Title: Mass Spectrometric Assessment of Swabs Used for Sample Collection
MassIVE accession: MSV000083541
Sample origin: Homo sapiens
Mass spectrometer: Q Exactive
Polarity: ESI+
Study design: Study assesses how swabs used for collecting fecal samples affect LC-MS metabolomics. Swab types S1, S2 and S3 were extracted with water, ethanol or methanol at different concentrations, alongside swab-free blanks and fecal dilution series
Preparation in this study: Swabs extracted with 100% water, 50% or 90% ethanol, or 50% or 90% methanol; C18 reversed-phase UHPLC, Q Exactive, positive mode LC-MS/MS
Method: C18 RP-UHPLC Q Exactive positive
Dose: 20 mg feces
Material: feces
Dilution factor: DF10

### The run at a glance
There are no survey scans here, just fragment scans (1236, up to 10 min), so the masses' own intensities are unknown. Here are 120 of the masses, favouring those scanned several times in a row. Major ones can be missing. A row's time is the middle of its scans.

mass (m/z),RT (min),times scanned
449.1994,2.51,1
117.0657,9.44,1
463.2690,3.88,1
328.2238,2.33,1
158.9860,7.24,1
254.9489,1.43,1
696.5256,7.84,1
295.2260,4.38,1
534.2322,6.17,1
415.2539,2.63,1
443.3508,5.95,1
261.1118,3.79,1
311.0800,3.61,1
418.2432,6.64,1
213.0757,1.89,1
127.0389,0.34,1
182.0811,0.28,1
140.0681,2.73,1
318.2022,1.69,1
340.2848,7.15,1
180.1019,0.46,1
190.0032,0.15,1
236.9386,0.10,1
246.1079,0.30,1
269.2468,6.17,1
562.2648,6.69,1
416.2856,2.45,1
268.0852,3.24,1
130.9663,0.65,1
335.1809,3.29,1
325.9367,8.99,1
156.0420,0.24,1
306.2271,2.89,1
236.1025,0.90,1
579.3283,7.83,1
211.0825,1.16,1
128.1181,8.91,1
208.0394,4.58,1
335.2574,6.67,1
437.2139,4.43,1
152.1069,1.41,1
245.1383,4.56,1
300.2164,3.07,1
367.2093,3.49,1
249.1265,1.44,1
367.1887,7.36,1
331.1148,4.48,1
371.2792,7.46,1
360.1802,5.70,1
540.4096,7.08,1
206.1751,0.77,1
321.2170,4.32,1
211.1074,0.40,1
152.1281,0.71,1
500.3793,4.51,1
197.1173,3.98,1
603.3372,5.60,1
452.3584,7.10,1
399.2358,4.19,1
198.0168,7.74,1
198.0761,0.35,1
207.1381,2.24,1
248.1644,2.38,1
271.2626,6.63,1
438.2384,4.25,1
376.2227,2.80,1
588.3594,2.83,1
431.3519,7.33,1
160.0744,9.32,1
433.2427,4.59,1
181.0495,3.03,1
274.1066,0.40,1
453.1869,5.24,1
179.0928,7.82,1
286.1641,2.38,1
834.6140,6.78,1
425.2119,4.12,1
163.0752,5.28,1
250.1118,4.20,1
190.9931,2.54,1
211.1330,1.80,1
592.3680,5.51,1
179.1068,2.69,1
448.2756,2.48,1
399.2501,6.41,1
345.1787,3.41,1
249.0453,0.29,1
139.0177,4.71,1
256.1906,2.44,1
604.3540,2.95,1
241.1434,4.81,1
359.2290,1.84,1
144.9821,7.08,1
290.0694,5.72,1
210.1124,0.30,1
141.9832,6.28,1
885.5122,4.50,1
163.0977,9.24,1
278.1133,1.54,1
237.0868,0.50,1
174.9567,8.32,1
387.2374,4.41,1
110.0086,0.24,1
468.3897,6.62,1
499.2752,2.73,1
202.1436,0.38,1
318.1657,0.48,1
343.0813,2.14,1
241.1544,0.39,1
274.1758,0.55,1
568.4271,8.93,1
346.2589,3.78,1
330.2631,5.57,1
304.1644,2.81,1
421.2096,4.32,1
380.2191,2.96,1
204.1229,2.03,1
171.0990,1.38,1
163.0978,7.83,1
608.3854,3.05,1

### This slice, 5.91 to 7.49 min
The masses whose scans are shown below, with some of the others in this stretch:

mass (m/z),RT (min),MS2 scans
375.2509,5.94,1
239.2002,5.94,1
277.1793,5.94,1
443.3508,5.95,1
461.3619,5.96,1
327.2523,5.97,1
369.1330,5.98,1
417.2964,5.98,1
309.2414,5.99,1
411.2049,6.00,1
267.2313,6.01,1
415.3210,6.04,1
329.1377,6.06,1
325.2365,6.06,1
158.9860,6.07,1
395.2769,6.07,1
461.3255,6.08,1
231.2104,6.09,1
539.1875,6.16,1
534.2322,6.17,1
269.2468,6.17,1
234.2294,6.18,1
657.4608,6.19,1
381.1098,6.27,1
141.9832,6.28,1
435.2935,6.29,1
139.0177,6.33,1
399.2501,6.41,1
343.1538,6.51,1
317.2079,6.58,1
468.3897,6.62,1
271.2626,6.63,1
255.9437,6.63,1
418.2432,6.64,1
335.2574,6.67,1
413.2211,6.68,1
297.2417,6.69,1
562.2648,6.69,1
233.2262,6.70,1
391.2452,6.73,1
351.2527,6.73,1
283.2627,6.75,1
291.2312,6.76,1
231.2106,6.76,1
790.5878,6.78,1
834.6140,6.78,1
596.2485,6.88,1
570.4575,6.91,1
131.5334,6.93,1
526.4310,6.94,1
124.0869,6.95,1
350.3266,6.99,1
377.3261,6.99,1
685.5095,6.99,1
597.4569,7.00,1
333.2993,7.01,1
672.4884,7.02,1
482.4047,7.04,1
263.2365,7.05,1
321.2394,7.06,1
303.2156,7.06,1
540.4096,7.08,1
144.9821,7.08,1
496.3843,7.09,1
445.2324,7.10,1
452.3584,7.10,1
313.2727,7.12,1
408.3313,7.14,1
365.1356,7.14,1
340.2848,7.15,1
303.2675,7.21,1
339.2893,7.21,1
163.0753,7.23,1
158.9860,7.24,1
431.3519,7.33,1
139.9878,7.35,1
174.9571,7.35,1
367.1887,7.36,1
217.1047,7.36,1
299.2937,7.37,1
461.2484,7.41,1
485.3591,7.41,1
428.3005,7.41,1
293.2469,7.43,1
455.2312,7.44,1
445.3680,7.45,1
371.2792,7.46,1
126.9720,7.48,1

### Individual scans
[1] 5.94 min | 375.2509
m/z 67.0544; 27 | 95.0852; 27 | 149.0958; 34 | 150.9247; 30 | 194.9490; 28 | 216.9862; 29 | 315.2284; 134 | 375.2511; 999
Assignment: Ion formula probably C21H36NaO4+.
Fragment ions:
  375.2511 C21H36NaO4+ (precursor)
  315.2284 C19H32NaO2+
  149.0958 C10H13O+
  95.0852 C7H11+
  67.0544 C5H7+
Possible structures for C21H36O4 [M+Na]+ (probability):
  C=CCC(CC(C)CCC1OC1(C)C(O)CC(=C)C(C)C)OC(C)=O 43%
  CC(=O)OC1(C)CCC2C(C)(C)CCCC2(C)C1CC(C)(O)C1CO1 3%
  other 54%

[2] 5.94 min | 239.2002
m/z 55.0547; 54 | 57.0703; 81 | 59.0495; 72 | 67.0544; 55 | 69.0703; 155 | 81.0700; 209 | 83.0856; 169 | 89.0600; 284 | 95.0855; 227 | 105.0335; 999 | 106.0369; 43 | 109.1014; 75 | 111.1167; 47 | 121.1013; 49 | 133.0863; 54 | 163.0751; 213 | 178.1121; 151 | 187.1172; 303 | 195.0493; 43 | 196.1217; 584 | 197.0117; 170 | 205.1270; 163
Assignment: Composition C15H27O2+; not identified further.

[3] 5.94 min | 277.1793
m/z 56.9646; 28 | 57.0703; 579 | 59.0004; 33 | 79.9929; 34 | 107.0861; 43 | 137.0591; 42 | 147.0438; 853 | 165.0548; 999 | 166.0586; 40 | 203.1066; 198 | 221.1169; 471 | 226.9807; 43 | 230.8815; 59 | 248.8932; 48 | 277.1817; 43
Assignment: Ion C17H25O3+, likely [M+H]+ of C17H24O3; structure open. Class: Cinnamic acids and derivatives.
Fragment ions:
  277.1817 C17H25O3+ (precursor)
  221.1169 C13H17O3+
  203.1066 C13H15O2+
  165.0548 C9H9O3+
  147.0438 C9H7O2+
  137.0591 C8H9O2+
  107.0861 C8H11+
  57.0703 C4H9+
Possible structures for C17H24O3 [M+H]+ (probability):
  3,5-Di-tert-butyl-4-hydroxycinnamic acid, (E)-, CC(C)(C)c1cc(C=CC(=O)O)cc(C(C)(C)C)c1O 58%
  6,8-ditert-butyl-2-hydroxy-2,3-dihydrochromen-4-one, CC(C)(C)c1cc2c(c(C(C)(C)C)c1)OC(O)CC2=O 4%
  other 38%

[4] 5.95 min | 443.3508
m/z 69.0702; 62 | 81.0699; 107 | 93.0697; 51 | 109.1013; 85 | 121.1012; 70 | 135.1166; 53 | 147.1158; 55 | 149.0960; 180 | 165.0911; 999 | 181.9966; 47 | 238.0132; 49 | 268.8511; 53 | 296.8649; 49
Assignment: Composition C29H47O3+; not identified further. Class: Prenol lipids.
Fragment ions:
  165.0911 C10H13O2+
  149.0960 C10H13O+
  135.1166 C10H15+
  121.1012 C9H13+
  109.1013 C8H13+
  93.0697 C7H9+
  81.0699 C6H9+
  69.0702 C5H9+
Possible structures (probability):
  13'-carboxy-alpha-tocopherol, Cc1c(C)c2c(c(C)c1O)CCC(C)(CCCC(C)CCCC(C)CCCC(C)C(=O)O)O2 as [M+H-H2O]+ 9%
  CC(C)=CCCC(C)=CCCC(C)=CCCC(C)(O)CCc1c(C)c(C)c(O)c(O)c1C as [M+H]+ 6%
  CC(C)=CCCC(C)=CCCC(C)=CCCC(C)(O)CCc1c(C)c(O)c(C)c(C)c1O as [M+H]+ 6%
  CC(C)=CCCC(C)=CCCC(C)=CCCC(C)(O)CCc1c(C)c(C)c(C)c(O)c1O as [M+H]+ 5%
  other 74%

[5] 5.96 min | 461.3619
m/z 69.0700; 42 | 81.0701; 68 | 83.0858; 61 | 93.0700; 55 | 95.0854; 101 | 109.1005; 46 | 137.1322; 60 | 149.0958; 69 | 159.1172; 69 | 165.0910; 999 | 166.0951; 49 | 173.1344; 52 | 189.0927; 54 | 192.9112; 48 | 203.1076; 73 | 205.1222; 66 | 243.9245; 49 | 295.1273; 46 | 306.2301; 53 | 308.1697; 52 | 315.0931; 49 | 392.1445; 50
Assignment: [M+H]+ of C29H48O4; a weak lead is 13'-carboxy-alpha-tocopherol, Cc1c(C)c2c(c(C)c1O)CCC(C)(CCCC(C)CCCC(C)CCCC(C)C(=O)O)O2 or something close to it. Class: Prenol lipids.
Fragment ions:
  205.1222 C13H17O2+
  203.1076 C13H15O2+
  165.0910 C10H13O2+
  159.1172 C12H15+
  149.0958 C10H13O+
  137.1322 C10H17+
  109.1005 C8H13+
  95.0854 C7H11+
  93.0700 C7H9+
  83.0858 C6H11+
  81.0701 C6H9+
  69.0700 C5H9+

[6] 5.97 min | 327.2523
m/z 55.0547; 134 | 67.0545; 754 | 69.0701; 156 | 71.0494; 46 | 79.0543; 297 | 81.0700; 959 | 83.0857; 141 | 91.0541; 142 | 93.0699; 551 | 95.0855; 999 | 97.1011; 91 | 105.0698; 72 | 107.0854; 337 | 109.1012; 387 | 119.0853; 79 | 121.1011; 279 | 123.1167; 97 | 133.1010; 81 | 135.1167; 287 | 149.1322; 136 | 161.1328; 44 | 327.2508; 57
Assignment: Ion C19H35O4+, likely [M+H]+ of C19H34O4; structure open. Class: Fatty Acyls.
Fragment ions:
  327.2508 C19H35O4+ (precursor)
  161.1328 C12H17+
  149.1322 C11H17+
  135.1167 C10H15+
  133.1010 C10H13+
  123.1167 C9H15+
  121.1011 C9H13+
  119.0853 C9H11+
  109.1012 C8H13+
  107.0854 C8H11+
  105.0698 C8H9+
  97.1011 C7H13+
  95.0855 C7H11+
  93.0699 C7H9+
  91.0541 C7H7+
  83.0857 C6H11+
  81.0700 C6H9+
  79.0543 C6H7+
  71.0494 C4H7O+
  69.0701 C5H9+
  67.0545 C5H7+
  55.0547 C4H7+

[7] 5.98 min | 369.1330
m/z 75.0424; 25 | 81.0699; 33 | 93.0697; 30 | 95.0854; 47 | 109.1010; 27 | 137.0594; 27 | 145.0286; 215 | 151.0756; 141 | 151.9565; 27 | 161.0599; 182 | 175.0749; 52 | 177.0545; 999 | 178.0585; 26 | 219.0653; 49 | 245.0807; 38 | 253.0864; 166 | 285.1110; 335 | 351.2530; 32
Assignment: [M+H]+ of curcumin (C21H20O6); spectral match. COc1cc(C=CC(=O)CC(=O)C=Cc2ccc(O)c(OC)c2)ccc1O Ambiguous: COc1cc(C=CC(=O)C=C(O)C=Cc2ccc(O)c(OC)c2)ccc1O fits too. Compound class: Phenylpropanoids and polyketides / Diarylheptanoids.
Fragment ions:
  285.1110 C17H17O4+
  253.0864 C16H13O3+
  245.0807 C14H13O4+
  219.0653 C12H11O4+
  177.0545 C10H9O3+
  175.0749 C11H11O2+
  161.0599 C10H9O2+
  151.0756 C9H11O2+
  145.0286 C9H5O2+
  137.0594 C8H9O2+
  95.0854 C7H11+

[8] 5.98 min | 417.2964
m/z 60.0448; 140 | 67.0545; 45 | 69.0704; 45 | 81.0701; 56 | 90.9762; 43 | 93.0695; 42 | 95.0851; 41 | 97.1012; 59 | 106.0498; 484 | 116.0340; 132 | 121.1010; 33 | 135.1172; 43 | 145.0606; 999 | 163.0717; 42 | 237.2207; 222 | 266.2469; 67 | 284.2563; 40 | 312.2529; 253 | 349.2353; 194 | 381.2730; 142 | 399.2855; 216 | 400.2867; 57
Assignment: Ion C21H41N2O6+, likely [M+H]+ of C21H40N2O6; structure open. This scan alone may not settle the call.
Fragment ions:
  399.2855 C21H39N2O5+
  381.2730 C21H37N2O4+
  349.2353 C16H33N2O6+
  312.2529 C18H34NO3+
  266.2469 C17H32NO+
  237.2207 C16H29O+
  163.0717 C5H11N2O4+
  145.0606 C5H9N2O3+
  135.1172 C10H15+
  116.0340 C4H6NO3+
  106.0498 C3H8NO3+
  97.1012 C7H13+
  95.0851 C7H11+
  93.0695 C7H9+
  81.0701 C6H9+
  69.0704 C5H9+
  67.0545 C5H7+
  60.0448 C2H6NO+
Possible structures for C21H40N2O6 [M+H]+ (probability):
  CCCCCCCCCCCCCC(O)CC(=O)NCC(=O)NC(CO)C(=O)O (in silico) 11%
  CC(C)CCCCCCCCCCC(O)CC(=O)NCC(=O)NC(CO)C(=O)O (in silico) 4%
  other 85%

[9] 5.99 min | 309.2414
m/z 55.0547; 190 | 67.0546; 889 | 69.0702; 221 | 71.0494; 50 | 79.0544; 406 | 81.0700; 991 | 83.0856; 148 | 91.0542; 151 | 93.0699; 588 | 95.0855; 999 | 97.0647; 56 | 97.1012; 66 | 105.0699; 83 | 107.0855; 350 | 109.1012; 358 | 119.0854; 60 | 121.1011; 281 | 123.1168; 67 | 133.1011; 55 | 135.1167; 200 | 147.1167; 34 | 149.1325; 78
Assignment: Appears at about the same time as scan 6, and together they fit one molecule, C19H34O4, as [M+H]+ there and [M+H-H2O]+ here. The ion is then C19H33O3+.
Fragment ions:
  149.1325 C11H17+
  135.1167 C10H15+
  133.1011 C10H13+
  123.1168 C9H15+
  121.1011 C9H13+
  119.0854 C9H11+
  109.1012 C8H13+
  107.0855 C8H11+
  105.0699 C8H9+
  97.1012 C7H13+
  97.0647 C6H9O+
  95.0855 C7H11+
  93.0699 C7H9+
  91.0542 C7H7+
  83.0856 C6H11+
  81.0700 C6H9+
  79.0544 C6H7+
  71.0494 C4H7O+
  69.0702 C5H9+
  67.0546 C5H7+
  55.0547 C4H7+
Possible structures for C19H34O4 [M+H-H2O]+ (probability):
  Avocadyne Acetate, C#CCCCCCCCCCCCC(O)CC(O)COC(C)=O 11%
  other 89%

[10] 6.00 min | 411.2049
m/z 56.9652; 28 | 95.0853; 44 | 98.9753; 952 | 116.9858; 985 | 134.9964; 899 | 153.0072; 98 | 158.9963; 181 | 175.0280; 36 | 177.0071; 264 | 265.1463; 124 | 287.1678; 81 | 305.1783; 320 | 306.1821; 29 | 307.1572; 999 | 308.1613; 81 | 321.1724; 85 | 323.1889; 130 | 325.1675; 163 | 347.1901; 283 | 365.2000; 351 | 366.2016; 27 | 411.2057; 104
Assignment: Precursor loses CH2O2 to 365.2000, CH2O2 + H2O to 347.1901, C6H10O4 to 265.1463. Formula candidates: C19H31N4O4S+, score 0.16. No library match.

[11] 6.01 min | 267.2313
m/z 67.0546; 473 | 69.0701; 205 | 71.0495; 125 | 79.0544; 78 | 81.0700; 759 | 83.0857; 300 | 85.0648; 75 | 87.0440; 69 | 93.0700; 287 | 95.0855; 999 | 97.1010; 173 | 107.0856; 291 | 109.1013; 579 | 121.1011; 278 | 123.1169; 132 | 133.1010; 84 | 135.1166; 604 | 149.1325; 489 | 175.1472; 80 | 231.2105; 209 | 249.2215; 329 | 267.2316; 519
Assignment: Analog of FA 20:2; mass difference -42.0470, -C3H6. 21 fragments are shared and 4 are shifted. Ion C17H31O2+, neutral C17H30O2. Likely change: C3H6 fewer (shorter chain). The formula is firmer than the structure.
Fragment ions:
  267.2316 C17H31O2+ (precursor)
  249.2215 C17H29O+
  231.2105 C17H27+
  149.1325 C11H17+
  135.1166 C10H15+
  133.1010 C10H13+
  123.1169 C9H15+
  121.1011 C9H13+
  109.1013 C8H13+
  107.0856 C8H11+
  97.1010 C7H13+
  95.0855 C7H11+
  93.0700 C7H9+
  85.0648 C5H9O+
  83.0857 C6H11+
  81.0700 C6H9+
  79.0544 C6H7+
  69.0701 C5H9+
  67.0546 C5H7+

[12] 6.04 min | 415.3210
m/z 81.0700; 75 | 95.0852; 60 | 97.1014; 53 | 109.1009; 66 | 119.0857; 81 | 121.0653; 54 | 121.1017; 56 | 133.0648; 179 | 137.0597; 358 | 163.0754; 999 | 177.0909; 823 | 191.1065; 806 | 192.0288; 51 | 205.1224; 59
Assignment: Composition C27H43O3+; not identified further.
Fragment ions:
  205.1224 C13H17O2+
  191.1065 C12H15O2+
  177.0909 C11H13O2+
  163.0754 C10H11O2+
  137.0597 C8H9O2+
  133.0648 C9H9O+
  121.1017 C9H13+
  121.0653 C8H9O+
  119.0857 C9H11+
  109.1009 C8H13+
  97.1014 C7H13+
  95.0852 C7H11+
  81.0700 C6H9+

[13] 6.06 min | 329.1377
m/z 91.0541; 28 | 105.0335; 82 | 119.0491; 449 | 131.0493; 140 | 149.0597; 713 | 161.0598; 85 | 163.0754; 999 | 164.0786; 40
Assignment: Composition C19H21O5+; not identified further. Class: Benzene and substituted derivatives.
Fragment ions:
  163.0754 C10H11O2+
  161.0598 C10H9O2+
  149.0597 C9H9O2+
  131.0493 C9H7O+
  119.0491 C8H7O+
  105.0335 C7H5O+

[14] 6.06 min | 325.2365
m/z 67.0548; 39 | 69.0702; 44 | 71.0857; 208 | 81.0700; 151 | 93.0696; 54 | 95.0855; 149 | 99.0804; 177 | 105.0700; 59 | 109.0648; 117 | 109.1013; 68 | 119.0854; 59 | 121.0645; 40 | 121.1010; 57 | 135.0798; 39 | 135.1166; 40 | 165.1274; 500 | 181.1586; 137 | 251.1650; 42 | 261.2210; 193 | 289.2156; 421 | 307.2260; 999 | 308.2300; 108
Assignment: Ion C19H33O4+, likely [M+H]+ of C19H32O4; structure open.
Fragment ions:
  307.2260 C19H31O3+
  289.2156 C19H29O2+
  261.2210 C18H29O+
  251.1650 C15H23O3+
  181.1586 C12H21O+
  165.1274 C11H17O+
  135.1166 C10H15+
  121.1010 C9H13+
  119.0854 C9H11+
  109.1013 C8H13+
  109.0648 C7H9O+
  105.0700 C8H9+
  99.0804 C6H11O+
  95.0855 C7H11+
  93.0696 C7H9+
  81.0700 C6H9+
  71.0857 C5H11+
  69.0702 C5H9+

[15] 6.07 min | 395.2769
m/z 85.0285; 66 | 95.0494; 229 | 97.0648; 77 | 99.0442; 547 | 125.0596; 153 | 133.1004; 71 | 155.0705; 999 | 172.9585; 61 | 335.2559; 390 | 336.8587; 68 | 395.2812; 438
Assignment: Precursor loses C2H4O2 to 335.2559. Small ions: 155.0705 C8H11O3+, 133.1004 C10H13+, 95.0494 C6H7O+, 85.0285 C4H5O2+. Formula candidates: C21H40NaO5+, score 0.10. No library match.

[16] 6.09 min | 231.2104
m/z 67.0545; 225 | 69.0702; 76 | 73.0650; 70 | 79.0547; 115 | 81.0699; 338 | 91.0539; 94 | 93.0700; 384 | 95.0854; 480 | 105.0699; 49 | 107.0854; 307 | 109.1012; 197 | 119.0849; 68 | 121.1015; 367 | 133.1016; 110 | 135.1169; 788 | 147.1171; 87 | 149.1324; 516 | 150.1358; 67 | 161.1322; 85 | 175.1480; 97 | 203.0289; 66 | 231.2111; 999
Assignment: Composition C17H27+; not identified further.
Fragment ions:
  231.2111 C17H27+ (precursor)
  175.1480 C13H19+
  161.1322 C12H17+
  149.1324 C11H17+
  147.1171 C11H15+
  135.1169 C10H15+
  133.1016 C10H13+
  121.1015 C9H13+
  119.0849 C9H11+
  109.1012 C8H13+
  107.0854 C8H11+
  105.0699 C8H9+
  95.0854 C7H11+
  93.0700 C7H9+
  91.0539 C7H7+
  81.0699 C6H9+
  79.0547 C6H7+
  69.0702 C5H9+
  67.0545 C5H7+
Possible structures for C17H28O [M+H-H2O]+ (probability):
  OC1(C2CCC3CCCCC3C2)C2CCCCC21 5%
  8-(cyclohepten-1-yl)spiro[4.5]decan-8-ol, OC1(C2=CCCCCC2)CCC2(CCCC2)CC1 5%
  di(cycloocten-1-yl)methanol, OC(C1=CCCCCCC1)C1=CCCCCCC1 4%
  other 86%

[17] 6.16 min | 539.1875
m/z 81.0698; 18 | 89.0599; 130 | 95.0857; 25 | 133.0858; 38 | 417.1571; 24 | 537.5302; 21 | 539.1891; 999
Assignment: Ion C27H32NaO10+, likely [M+Na]+ of C27H32O10; structure open. Class: Benzene and substituted derivatives. This ion alone may not settle the call.
Fragment ions:
  539.1891 C27H32NaO10+ (precursor)
  133.0858 C6H13O3+
  95.0857 C7H11+
  89.0599 C4H9O2+
  81.0698 C6H9+

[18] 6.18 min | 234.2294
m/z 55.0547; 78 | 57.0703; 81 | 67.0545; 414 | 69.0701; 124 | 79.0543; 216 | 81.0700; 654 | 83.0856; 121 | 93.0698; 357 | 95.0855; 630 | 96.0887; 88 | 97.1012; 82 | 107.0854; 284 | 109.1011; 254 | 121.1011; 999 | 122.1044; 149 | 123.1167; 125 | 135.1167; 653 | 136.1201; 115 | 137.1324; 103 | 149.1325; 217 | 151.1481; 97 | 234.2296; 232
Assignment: Composition C17H29+; not identified further. The selected precursor is its M+1 isotope peak.

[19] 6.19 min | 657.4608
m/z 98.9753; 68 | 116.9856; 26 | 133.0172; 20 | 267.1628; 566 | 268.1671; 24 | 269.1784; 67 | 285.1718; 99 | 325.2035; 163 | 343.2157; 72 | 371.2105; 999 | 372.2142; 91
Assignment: Formula candidates: C35H66N2O7P+, score 0.23. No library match.

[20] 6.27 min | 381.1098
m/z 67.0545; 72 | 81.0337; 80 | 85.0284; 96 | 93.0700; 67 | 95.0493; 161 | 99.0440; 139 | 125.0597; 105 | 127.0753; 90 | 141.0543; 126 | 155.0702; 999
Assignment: Small ions: 93.0700 C7H9+, 85.0284 C4H5O2+, 81.0337 C5H5O+, 67.0545 C5H7+. Formula candidates: C18H22O7P+, score 0.34. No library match.

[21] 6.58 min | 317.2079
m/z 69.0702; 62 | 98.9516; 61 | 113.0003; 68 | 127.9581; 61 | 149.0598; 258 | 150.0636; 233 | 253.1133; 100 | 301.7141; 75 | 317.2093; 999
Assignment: Composition C18H30NaO3+; not identified further. This ion alone may not settle the call.

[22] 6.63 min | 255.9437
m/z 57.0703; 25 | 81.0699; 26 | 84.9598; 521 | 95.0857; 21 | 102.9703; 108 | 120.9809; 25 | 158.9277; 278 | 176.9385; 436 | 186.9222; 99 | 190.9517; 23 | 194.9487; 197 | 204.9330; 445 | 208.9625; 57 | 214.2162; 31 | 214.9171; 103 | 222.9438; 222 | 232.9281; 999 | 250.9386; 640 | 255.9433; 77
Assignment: Reads as inorganic or metal-containing ion.

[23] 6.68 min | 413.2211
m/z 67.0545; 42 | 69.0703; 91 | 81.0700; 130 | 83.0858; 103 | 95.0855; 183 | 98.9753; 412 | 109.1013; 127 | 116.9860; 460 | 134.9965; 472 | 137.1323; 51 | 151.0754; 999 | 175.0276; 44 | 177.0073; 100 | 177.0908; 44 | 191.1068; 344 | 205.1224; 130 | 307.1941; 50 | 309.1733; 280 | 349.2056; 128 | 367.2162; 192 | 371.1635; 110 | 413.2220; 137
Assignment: Precursor loses CH2O2 to 367.2162, CH2O2 + H2O to 349.2056. Small ions: 137.1323 C10H17+, 109.1013 C8H13+, 95.0855 C7H11+, 83.0858 C6H11+, 81.0700 C6H9+, 69.0703 C5H9+. Formula candidates: C19H33N4O4S+, score 0.22. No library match.

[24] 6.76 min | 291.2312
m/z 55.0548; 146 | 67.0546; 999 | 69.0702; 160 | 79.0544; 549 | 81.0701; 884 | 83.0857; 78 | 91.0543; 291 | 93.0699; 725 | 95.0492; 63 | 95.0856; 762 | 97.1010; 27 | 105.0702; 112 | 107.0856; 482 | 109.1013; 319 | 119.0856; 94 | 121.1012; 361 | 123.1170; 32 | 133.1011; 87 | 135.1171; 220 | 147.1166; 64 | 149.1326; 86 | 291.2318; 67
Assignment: Ion formula probably C17H32NaO2+. This ion alone may not settle the call.
Fragment ions:
  291.2318 C17H32NaO2+ (precursor)
  149.1326 C11H17+
  147.1166 C11H15+
  135.1171 C10H15+
  133.1011 C10H13+
  121.1012 C9H13+
  119.0856 C9H11+
  109.1013 C8H13+
  107.0856 C8H11+
  105.0702 C8H9+
  95.0856 C7H11+
  95.0492 C6H7O+
  93.0699 C7H9+
  91.0543 C7H7+
  83.0857 C6H11+
  81.0701 C6H9+
  79.0544 C6H7+
  69.0702 C5H9+
  67.0546 C5H7+
  55.0548 C4H7+

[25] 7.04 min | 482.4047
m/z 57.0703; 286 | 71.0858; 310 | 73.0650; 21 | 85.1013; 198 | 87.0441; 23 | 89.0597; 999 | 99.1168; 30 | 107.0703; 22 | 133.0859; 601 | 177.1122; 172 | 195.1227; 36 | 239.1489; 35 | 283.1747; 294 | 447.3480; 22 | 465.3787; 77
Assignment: Ion C25H56NO7+, likely [M+NH4]+ of C25H52O7; structure open. Class: Organooxygen compounds.
Fragment ions:
  465.3787 C25H53O7+
  283.1747 C12H27O7+
  85.1013 C6H13+
  71.0858 C5H11+
  57.0703 C4H9+
Possible structures for C25H52O7 [M+NH4]+ (probability):
  CCCCCCCCCCCCCOCCOCCOCCOCCOCCOCCO 28%
  CCCCCCCCCCCC(C)OCCOCCOCCOCCOCCOCCO (in silico) 6%
  other 66%

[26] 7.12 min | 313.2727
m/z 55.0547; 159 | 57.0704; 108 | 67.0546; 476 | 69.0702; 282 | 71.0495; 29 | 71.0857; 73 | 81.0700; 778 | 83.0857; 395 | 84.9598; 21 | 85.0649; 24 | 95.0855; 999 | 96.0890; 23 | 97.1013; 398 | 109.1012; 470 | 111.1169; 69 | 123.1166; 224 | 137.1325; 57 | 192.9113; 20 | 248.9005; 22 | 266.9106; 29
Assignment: A weak lead: MG 16:0, C19H38O4, [M+H-H2O]+.
Fragment ions:
  137.1325 C10H17+
  123.1166 C9H15+
  111.1169 C8H15+
  109.1012 C8H13+
  97.1013 C7H13+
  95.0855 C7H11+
  83.0857 C6H11+
  81.0700 C6H9+
  71.0857 C5H11+
  69.0702 C5H9+
  67.0546 C5H7+
  57.0704 C4H9+
  55.0547 C4H7+

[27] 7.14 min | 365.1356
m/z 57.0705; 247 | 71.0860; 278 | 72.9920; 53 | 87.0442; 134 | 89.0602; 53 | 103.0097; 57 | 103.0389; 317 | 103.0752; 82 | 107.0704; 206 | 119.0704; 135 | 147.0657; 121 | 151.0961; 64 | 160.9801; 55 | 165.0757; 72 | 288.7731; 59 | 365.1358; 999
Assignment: Formula candidates: C15H26O8P+, score 0.59; C20H22NaO5+, score 0.23. The first would be C15H25O8P as [M+H]+. Assuming C15H26O8P+: fragment formulas: 165.0757 C6H13O5+, 151.0961 C6H15O4+, 147.0657 C6H11O4+, 119.0704 C5H11O3+, 107.0704 C4H11O3+, 103.0752 C5H11O2+, 103.0389 C4H7O3+, 89.0602 C4H9O2+, 87.0442 C4H7O2+, 72.9920 C2HO3+, 71.0860 C5H11+, 57.0705 C4H9+. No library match.

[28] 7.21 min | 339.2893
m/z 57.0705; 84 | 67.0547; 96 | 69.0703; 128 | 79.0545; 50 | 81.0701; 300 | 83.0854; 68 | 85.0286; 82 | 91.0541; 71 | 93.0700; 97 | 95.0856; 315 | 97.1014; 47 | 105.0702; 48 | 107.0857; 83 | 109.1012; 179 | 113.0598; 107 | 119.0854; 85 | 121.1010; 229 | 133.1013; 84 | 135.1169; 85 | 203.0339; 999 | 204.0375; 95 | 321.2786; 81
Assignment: Composition C21H39O3+; not identified further.
Fragment ions:
  321.2786 C21H37O2+
  135.1169 C10H15+
  133.1013 C10H13+
  121.1010 C9H13+
  119.0854 C9H11+
  113.0598 C6H9O2+
  109.1012 C8H13+
  107.0857 C8H11+
  105.0702 C8H9+
  97.1014 C7H13+
  95.0856 C7H11+
  93.0700 C7H9+
  91.0541 C7H7+
  85.0286 C4H5O2+
  83.0854 C6H11+
  81.0701 C6H9+
  79.0545 C6H7+
  69.0703 C5H9+
  67.0547 C5H7+
  57.0705 C4H9+
Possible structures for C21H38O3 [M+H]+ (probability):
  1,2-dihydroxyhenicosa-12,15-dien-4-one, CCCCCC=CCC=CCCCCCCCC(=O)CC(O)CO 12%
  other 88%

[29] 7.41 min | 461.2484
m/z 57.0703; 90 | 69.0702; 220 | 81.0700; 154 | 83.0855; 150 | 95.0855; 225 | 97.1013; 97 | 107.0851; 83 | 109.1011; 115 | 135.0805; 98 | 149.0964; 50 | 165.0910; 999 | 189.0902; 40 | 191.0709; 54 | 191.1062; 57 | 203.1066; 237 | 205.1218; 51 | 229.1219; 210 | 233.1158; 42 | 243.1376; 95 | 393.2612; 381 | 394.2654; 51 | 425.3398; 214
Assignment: Small ions: 149.0964 C10H13O+, 109.1011 C8H13+, 107.0851 C8H11+, 97.1013 C7H13+, 95.0855 C7H11+, 83.0855 C6H11+, 81.0700 C6H9+, 69.0702 C5H9+, 57.0703 C4H9+. Formula candidates: C21H37N2O9+, score 0.16. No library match.

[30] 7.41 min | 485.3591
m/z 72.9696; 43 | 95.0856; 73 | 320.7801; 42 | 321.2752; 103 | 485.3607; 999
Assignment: Ion C29H50NaO4+, likely [M+Na]+ of C29H50O4; structure open. This scan alone may not settle the call.
Fragment ions:
  485.3607 C29H50NaO4+ (precursor)
  321.2752 C19H38NaO2+
  95.0856 C7H11+

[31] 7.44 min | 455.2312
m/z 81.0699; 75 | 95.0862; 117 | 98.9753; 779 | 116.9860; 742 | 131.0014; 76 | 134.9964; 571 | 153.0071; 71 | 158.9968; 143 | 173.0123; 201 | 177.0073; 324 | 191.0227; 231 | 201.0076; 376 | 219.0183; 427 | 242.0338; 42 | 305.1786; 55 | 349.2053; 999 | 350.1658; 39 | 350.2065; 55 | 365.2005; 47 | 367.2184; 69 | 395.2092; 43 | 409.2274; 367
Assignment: Precursor loses CH2O2 to 409.2274. Small ions: 95.0862 C7H11+, 81.0699 C6H9+. Formula candidates: C21H35N4O5S+, score 0.15. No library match.

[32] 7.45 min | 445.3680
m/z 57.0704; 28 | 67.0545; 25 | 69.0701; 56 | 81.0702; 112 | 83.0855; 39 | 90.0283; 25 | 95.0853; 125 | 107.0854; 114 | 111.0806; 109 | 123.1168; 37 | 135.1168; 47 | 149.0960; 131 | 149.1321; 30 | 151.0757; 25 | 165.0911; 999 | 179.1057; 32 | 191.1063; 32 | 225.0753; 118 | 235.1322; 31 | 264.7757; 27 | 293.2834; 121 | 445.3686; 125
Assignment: Ion C29H49O3+, likely [M+H]+ of C29H48O3; structure open. Class: Prenol lipids.
Fragment ions:
  445.3686 C29H49O3+ (precursor)
  293.2834 C20H37O+
  165.0911 C10H13O2+
  149.0960 C10H13O+
  135.1168 C10H15+
  111.0806 C7H11O+
  107.0854 C8H11+
  95.0853 C7H11+
  81.0702 C6H9+
  69.0701 C5H9+
Possible structures for C29H48O3 [M+H]+ (probability):
  Cc1c(C)c2c(c(C)c1O)CC(=O)C(C)(CCCC(C)CCCC(C)CCCC(C)C)O2 6%
  Cc1c(C)c2c(c(C)c1O)CCC(C)(CCCC(C)CCCC(C)CCCC(C)C=O)O2 (in silico) 3%
  Cc1c(C)c2c(c(C)c1O)CCC(C)(C(=O)CCC(C)CCCC(C)CCCC(C)C)O2 (in silico) 3%
  other 88%

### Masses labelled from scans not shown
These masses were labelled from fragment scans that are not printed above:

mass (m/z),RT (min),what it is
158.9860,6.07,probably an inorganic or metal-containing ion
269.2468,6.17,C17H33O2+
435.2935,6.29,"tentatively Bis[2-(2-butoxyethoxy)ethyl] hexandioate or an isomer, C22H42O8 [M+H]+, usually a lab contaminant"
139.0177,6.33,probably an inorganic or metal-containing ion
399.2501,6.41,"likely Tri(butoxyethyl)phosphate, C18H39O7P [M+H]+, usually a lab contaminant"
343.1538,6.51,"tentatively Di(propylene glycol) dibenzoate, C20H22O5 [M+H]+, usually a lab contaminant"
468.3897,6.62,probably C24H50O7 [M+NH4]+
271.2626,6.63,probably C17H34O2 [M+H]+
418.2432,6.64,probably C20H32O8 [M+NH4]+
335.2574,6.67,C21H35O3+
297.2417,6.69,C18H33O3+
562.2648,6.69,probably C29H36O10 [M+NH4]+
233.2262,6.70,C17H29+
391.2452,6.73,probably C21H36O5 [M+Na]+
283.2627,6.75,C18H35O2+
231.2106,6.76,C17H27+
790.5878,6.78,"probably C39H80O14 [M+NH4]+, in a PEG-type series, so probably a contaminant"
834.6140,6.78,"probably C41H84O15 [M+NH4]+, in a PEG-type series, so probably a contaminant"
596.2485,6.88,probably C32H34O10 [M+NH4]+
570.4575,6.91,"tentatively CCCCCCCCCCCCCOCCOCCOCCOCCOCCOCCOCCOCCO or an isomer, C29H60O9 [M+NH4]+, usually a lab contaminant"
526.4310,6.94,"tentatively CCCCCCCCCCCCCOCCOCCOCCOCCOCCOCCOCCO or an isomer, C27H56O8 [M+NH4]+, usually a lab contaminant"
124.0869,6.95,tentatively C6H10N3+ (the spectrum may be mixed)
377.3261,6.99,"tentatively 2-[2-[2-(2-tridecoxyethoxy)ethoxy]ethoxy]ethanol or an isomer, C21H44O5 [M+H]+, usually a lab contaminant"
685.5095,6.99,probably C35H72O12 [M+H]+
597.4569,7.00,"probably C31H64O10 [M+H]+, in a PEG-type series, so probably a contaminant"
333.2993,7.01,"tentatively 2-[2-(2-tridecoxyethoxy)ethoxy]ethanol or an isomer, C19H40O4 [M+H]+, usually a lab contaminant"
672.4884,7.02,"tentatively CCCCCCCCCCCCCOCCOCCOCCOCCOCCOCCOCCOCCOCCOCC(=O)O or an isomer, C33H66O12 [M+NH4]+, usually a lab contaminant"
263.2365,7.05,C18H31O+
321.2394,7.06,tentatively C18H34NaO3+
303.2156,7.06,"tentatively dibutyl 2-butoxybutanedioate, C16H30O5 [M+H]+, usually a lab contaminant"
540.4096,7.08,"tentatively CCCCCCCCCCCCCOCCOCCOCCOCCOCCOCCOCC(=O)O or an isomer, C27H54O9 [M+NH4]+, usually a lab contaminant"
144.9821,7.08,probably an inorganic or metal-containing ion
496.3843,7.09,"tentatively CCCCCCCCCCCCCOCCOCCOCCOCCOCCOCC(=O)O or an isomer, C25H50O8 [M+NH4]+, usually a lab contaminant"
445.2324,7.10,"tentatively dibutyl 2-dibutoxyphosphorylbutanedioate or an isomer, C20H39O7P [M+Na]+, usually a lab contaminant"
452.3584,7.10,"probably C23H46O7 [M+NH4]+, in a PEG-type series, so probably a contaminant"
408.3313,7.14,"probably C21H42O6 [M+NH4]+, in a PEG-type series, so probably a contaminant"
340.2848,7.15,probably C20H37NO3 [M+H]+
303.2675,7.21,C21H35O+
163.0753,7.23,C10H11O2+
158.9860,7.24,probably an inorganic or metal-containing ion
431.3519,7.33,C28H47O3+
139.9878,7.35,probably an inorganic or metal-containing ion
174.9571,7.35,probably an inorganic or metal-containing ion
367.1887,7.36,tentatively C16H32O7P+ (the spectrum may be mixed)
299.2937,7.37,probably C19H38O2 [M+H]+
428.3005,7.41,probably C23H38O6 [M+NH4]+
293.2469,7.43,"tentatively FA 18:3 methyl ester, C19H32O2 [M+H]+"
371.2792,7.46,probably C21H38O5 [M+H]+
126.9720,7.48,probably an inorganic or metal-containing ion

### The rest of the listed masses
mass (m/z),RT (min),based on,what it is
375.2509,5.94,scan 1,tentatively C21H36NaO4+
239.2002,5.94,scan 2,probably C15H27O2+
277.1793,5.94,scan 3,probably C17H24O3 [M+H]+
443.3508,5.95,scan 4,C29H47O3+
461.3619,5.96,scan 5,"tentatively 13'-carboxy-alpha-tocopherol or an isomer, C29H48O4 [M+H]+"
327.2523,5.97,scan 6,probably C19H34O4 [M+H]+
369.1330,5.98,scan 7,"putatively curcumin or an isomer, C21H20O6 [M+H]+"
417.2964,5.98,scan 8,probably C21H40N2O6 [M+H]+
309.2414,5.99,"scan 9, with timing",probably [M+H-H2O]+ of the molecule that gives 327.2523 (C19H34O4)
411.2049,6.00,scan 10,unlabelled
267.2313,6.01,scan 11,C17H31O2+
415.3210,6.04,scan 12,C27H43O3+
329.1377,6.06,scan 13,C19H21O5+
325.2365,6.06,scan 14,probably C19H32O4 [M+H]+
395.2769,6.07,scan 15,unlabelled
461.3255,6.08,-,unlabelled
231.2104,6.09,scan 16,C17H27+
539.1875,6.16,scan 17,probably C27H32O10 [M+Na]+
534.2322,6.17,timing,probably [M+NH4]+ of the molecule that gives 539.1875 (C27H32O10)
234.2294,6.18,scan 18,perhaps an isotope peak of C17H29+
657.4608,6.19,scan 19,unlabelled
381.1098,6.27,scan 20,unlabelled
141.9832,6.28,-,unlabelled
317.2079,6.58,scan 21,probably C18H30NaO3+
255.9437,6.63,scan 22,probably an inorganic or metal-containing ion
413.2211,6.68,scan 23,unlabelled
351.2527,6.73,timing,probably [M+H-H2O]+ of the molecule that gives 391.2452 (C21H36O5)
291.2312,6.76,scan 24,tentatively C17H32NaO2+
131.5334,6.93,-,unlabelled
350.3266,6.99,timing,"probably [M+NH4]+ of the molecule that gives 333.2993 (tentatively 2-[2-(2-tridecoxyethoxy)ethoxy]ethanol or an isomer), usually a lab contaminant"
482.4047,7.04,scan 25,"probably C25H52O7 [M+NH4]+, in a PEG-type series, so probably a contaminant"
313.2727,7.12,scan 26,"tentatively MG 16:0, C19H38O4 [M+H-H2O]+"
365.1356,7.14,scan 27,unlabelled
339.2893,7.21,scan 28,C21H39O3+
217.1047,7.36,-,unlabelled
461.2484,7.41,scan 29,unlabelled
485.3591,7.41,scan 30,probably C29H50O4 [M+Na]+
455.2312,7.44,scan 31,unlabelled
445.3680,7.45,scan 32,probably C29H48O3 [M+H]+

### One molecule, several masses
- At 5.97 min, 2 masses probably come from one molecule, C19H34O4: 327.2523 [M+H]+ and 309.2414 [M+H-H2O]+.
- At 6.16 min, 2 masses probably come from one molecule, C27H32O10: 539.1875 [M+Na]+ and 534.2322 [M+NH4]+.
- At 6.73 min, 2 masses probably come from one molecule, C21H36O5: 391.2452 [M+Na]+ and 351.2527 [M+H-H2O]+.
- At 7.01 min, 2 masses probably come from one molecule, tentatively 2-[2-(2-tridecoxyethoxy)ethoxy]ethanol or an isomer (C19H40O4), usually a lab contaminant: 333.2993 [M+H]+ and 350.3266 [M+NH4]+.